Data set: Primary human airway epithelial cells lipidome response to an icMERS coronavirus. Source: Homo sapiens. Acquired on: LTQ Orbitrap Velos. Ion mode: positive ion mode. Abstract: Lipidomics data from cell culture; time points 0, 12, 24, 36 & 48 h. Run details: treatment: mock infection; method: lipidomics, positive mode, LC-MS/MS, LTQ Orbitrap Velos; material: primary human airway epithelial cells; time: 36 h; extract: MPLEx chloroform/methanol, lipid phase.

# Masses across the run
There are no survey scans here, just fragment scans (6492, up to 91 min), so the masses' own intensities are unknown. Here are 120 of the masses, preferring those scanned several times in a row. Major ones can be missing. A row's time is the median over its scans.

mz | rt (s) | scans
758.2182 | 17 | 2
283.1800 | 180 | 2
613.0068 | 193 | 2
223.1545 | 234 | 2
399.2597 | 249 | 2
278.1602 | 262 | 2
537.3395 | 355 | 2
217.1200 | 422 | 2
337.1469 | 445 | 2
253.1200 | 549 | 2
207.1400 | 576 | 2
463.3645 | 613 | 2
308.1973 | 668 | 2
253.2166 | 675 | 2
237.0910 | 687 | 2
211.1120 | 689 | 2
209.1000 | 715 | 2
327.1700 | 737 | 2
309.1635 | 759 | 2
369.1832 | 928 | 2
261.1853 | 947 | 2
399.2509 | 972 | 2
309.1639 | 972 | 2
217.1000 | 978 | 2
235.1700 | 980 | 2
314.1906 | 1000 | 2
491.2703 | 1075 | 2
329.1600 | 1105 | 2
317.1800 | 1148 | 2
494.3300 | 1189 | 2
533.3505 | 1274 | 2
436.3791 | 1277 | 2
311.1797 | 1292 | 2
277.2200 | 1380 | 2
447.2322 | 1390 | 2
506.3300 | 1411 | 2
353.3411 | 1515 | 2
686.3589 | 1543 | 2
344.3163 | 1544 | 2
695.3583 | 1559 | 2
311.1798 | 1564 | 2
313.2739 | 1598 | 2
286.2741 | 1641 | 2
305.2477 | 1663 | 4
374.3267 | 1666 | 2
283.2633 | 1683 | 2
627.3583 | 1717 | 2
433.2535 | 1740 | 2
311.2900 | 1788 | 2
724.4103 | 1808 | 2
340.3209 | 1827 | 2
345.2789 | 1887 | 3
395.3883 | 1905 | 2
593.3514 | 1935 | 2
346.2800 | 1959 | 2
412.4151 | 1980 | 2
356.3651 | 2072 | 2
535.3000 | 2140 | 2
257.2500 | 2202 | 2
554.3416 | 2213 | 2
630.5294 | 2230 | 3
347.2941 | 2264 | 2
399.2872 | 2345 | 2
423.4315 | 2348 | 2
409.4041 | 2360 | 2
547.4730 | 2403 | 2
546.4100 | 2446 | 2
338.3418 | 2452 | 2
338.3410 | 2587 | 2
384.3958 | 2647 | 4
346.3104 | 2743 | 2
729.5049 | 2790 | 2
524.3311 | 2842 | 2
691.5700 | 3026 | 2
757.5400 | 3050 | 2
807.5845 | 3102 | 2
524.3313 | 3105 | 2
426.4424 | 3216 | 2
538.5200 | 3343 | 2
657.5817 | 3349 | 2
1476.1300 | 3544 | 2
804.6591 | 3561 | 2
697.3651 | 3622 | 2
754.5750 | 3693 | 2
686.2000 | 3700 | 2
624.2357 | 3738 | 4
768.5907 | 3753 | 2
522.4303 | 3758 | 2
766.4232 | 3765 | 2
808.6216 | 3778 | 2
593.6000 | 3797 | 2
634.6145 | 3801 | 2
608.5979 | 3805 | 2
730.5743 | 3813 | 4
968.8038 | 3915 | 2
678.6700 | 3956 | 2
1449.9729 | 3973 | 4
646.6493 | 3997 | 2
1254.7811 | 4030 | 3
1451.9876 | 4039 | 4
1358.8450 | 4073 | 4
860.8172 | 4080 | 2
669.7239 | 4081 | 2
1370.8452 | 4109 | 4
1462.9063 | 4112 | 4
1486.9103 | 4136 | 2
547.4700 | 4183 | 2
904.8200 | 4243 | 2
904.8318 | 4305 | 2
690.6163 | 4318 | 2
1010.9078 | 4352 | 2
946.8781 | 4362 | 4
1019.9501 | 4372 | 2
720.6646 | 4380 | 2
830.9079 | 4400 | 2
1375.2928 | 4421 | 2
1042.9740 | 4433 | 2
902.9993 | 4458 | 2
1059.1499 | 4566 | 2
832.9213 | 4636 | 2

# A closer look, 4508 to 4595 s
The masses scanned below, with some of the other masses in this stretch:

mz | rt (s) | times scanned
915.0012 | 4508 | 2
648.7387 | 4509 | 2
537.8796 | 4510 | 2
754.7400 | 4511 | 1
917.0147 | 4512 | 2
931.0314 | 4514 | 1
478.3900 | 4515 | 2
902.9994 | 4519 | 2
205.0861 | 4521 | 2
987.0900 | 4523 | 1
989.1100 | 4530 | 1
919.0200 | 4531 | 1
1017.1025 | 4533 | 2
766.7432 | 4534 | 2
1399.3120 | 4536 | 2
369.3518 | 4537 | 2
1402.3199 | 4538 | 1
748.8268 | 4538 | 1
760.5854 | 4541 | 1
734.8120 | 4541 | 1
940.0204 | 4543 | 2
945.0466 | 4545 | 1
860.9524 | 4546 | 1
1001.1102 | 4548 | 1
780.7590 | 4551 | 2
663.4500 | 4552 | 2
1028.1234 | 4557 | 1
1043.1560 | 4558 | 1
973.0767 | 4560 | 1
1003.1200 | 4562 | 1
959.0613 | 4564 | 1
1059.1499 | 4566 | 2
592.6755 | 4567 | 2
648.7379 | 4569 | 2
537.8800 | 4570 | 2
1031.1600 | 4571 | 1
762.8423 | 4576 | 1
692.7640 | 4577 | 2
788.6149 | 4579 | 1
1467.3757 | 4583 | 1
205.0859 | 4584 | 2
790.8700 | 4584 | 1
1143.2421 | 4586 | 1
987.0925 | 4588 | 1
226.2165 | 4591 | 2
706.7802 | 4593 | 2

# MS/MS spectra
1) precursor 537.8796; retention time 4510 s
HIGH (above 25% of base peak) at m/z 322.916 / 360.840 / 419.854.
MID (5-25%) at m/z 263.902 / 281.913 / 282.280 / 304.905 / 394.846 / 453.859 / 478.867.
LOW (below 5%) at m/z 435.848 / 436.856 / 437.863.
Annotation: Likely inorganic or metal-containing ion.

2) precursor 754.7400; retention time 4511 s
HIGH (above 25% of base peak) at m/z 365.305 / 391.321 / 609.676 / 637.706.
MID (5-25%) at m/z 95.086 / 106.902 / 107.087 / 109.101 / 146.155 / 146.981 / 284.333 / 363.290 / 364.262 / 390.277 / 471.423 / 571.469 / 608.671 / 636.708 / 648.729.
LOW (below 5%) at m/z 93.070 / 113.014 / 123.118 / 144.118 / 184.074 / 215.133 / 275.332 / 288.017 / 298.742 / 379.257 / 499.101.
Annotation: Low-mass fragments fit 146.155 C8H20NO+, 109.101 C8H13+, 95.086 C7H11+. Formula: undetermined. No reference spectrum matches.

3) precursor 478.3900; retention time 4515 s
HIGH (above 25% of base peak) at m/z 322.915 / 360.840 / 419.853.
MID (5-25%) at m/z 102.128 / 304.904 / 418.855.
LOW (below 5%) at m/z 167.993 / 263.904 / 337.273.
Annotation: Best ion formula, uncertain: C29H52NO4+. This scan alone may not settle the call. Much of the strong signal is not assigned to this ion.

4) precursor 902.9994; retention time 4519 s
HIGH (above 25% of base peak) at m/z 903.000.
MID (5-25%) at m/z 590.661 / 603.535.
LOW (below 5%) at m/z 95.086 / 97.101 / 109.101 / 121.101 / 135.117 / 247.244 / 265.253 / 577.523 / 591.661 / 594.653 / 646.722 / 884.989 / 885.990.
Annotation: Precursor loses H2O to 884.989. Low-mass fragments fit 135.117 C10H15+, 121.101 C9H13+, 109.101 C8H13+, 97.101 C7H13+, 95.086 C7H11+. Formula: undetermined. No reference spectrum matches.

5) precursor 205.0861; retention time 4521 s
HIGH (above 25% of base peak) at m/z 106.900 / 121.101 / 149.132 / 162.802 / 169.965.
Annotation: Best ion formula, uncertain: C12H13O3+.

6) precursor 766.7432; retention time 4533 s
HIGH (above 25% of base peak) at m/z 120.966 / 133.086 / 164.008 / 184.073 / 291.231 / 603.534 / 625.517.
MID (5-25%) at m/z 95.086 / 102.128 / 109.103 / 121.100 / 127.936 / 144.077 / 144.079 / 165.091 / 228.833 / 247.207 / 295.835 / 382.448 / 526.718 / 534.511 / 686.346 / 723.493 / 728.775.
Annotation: Low-mass fragments fit 144.077 C5H10N3O2+, 102.128 C6H16N+, 95.086 C7H11+. Formula: undetermined. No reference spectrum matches.

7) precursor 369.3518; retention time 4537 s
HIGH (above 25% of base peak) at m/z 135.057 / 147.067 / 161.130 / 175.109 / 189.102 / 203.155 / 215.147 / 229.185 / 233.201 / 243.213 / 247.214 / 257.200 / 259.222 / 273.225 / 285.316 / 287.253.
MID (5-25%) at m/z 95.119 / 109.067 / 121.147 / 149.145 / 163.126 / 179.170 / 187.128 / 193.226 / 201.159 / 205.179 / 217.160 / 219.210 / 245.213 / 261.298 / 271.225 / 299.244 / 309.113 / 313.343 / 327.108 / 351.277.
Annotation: Ion formula C27H45+; adduct and structure open. This scan alone may not settle the call. Much of the strong signal is not assigned to this ion.

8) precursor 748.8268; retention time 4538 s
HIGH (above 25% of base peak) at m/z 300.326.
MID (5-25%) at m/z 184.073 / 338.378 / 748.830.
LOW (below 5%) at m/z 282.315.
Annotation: Precursor ion composition C51H106NO+; no structure assigned.
Assigned peaks: 300.326: C19H42NO+; 338.378: C23H48N+; 748.830: precursor

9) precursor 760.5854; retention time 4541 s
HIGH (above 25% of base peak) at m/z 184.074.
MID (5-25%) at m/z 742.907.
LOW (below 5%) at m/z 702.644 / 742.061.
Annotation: Fragments are those of a phosphatidylcholine. Mass fits PC 34:1, C42H82NO8P, as [M+H]+.
Assigned peaks: 184.074: C5H15NO4P+

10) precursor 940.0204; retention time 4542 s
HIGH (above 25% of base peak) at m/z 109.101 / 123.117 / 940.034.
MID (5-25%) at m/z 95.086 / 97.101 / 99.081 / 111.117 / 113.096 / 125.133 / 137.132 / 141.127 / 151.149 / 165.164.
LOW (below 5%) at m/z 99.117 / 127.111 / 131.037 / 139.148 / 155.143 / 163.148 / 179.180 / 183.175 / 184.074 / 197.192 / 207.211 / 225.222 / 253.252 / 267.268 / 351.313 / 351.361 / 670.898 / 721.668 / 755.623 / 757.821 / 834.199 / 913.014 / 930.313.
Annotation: Low-mass fragments fit 165.164 C12H21+, 163.148 C12H19+, 155.143 C10H19O+, 151.149 C11H19+, 139.148 C10H19+, 137.132 C10H17+, 125.133 C9H17+, 123.117 C9H15+, 113.096 C7H13O+, 111.117 C8H15+, 109.101 C8H13+, 99.117 C7H15+, 99.081 C6H11O+, 97.101 C7H13+, 95.086 C7H11+. Formula: undetermined. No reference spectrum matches.

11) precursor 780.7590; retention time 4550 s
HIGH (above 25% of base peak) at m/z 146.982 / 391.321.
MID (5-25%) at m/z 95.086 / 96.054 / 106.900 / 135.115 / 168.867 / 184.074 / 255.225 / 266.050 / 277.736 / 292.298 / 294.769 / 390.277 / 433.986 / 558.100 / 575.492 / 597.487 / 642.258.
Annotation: Best ion formula, uncertain: C53H98NO2+. This scan alone may not settle the call.

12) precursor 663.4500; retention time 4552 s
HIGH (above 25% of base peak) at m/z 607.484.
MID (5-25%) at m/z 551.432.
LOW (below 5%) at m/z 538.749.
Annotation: Ion formula C42H64O4P+; adduct and structure open. This scan alone may not settle the call.

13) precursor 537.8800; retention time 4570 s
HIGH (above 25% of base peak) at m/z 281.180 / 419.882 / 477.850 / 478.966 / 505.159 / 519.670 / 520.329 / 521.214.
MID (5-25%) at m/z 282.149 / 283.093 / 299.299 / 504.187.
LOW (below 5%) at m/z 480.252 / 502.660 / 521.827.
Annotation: Likely inorganic or metal-containing ion. This scan alone may not settle the call.

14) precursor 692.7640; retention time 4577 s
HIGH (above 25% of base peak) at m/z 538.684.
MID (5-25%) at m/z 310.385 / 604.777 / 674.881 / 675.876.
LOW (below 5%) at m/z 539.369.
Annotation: Likely inorganic or metal-containing ion. This scan alone may not settle the call.

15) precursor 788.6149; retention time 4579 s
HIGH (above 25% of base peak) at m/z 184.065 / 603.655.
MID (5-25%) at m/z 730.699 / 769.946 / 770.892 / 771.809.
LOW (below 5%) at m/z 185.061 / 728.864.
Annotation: Best ion formula, uncertain: C44H87NO8P+.

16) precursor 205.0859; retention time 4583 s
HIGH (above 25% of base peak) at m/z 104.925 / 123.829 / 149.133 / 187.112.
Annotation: Best ion formula, uncertain: C12H13O3+.

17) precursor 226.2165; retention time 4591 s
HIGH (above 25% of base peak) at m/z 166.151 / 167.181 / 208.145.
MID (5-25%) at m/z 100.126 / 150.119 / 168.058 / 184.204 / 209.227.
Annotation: Best ion formula, uncertain: C14H28NO+.

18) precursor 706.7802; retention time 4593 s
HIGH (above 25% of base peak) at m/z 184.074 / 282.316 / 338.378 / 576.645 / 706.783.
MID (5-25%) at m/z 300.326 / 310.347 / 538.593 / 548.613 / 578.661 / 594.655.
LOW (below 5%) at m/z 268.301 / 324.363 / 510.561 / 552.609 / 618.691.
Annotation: Candidate ion formulas, none certain: C48H100NO+ 0.55. Under C48H100NO+: assigned product ions: 594.655 C40H84NO+, 578.661 C40H84N+, 576.645 C40H82N+, 552.609 C37H78NO+, 548.613 C38H78N+, 538.593 C36H76NO+, 338.378 C23H48N+, 310.347 C21H44N+, 300.326 C19H42NO+, 282.316 C19H40N+. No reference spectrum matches.

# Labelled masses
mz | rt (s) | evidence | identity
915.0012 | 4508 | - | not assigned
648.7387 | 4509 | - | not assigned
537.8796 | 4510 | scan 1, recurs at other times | probably an inorganic or metal-containing ion (perhaps background, or a peak's tail)
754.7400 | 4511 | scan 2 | not assigned
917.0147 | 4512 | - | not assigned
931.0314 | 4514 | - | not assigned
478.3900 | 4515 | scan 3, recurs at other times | tentatively C29H52NO4+ (the spectrum may be mixed) (perhaps background, or a peak's tail)
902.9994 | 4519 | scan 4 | not assigned
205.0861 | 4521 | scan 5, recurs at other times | tentatively C12H13O3+ (perhaps background, or a peak's tail)
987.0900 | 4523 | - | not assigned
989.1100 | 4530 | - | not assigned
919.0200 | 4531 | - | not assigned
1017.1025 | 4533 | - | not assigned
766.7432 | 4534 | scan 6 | not assigned
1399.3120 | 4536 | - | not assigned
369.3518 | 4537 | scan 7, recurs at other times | probably C27H45+ (the spectrum may be mixed) (perhaps background, or a peak's tail)
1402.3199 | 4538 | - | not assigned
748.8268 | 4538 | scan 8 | C51H106NO+
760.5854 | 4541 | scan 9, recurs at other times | PC 34:1, C42H82NO8P [M+H]+ (perhaps background, or a peak's tail)
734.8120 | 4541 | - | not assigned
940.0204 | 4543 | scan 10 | not assigned
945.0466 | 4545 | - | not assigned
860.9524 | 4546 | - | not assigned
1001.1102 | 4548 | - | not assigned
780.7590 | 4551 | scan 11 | tentatively C53H98NO2+
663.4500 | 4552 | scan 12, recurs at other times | probably C42H64O4P+ (perhaps background, or a peak's tail)
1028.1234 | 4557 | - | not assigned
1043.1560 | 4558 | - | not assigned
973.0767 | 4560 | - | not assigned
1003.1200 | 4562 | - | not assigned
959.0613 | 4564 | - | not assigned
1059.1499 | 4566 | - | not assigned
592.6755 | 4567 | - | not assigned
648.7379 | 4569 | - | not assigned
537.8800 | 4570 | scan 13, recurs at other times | probably an inorganic or metal-containing ion (perhaps background, or a peak's tail)
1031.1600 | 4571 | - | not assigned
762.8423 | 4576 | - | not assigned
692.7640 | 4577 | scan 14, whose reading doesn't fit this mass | not assigned
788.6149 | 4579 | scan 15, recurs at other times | tentatively C44H87NO8P+ (perhaps background, or a peak's tail)
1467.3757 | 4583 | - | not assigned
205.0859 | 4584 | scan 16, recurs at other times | tentatively C12H13O3+ (perhaps background, or a peak's tail)
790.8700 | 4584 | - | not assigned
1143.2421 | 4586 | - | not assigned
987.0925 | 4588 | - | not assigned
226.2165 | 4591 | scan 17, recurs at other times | tentatively C14H28NO+ (perhaps background, or a peak's tail)
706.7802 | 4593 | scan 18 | not assigned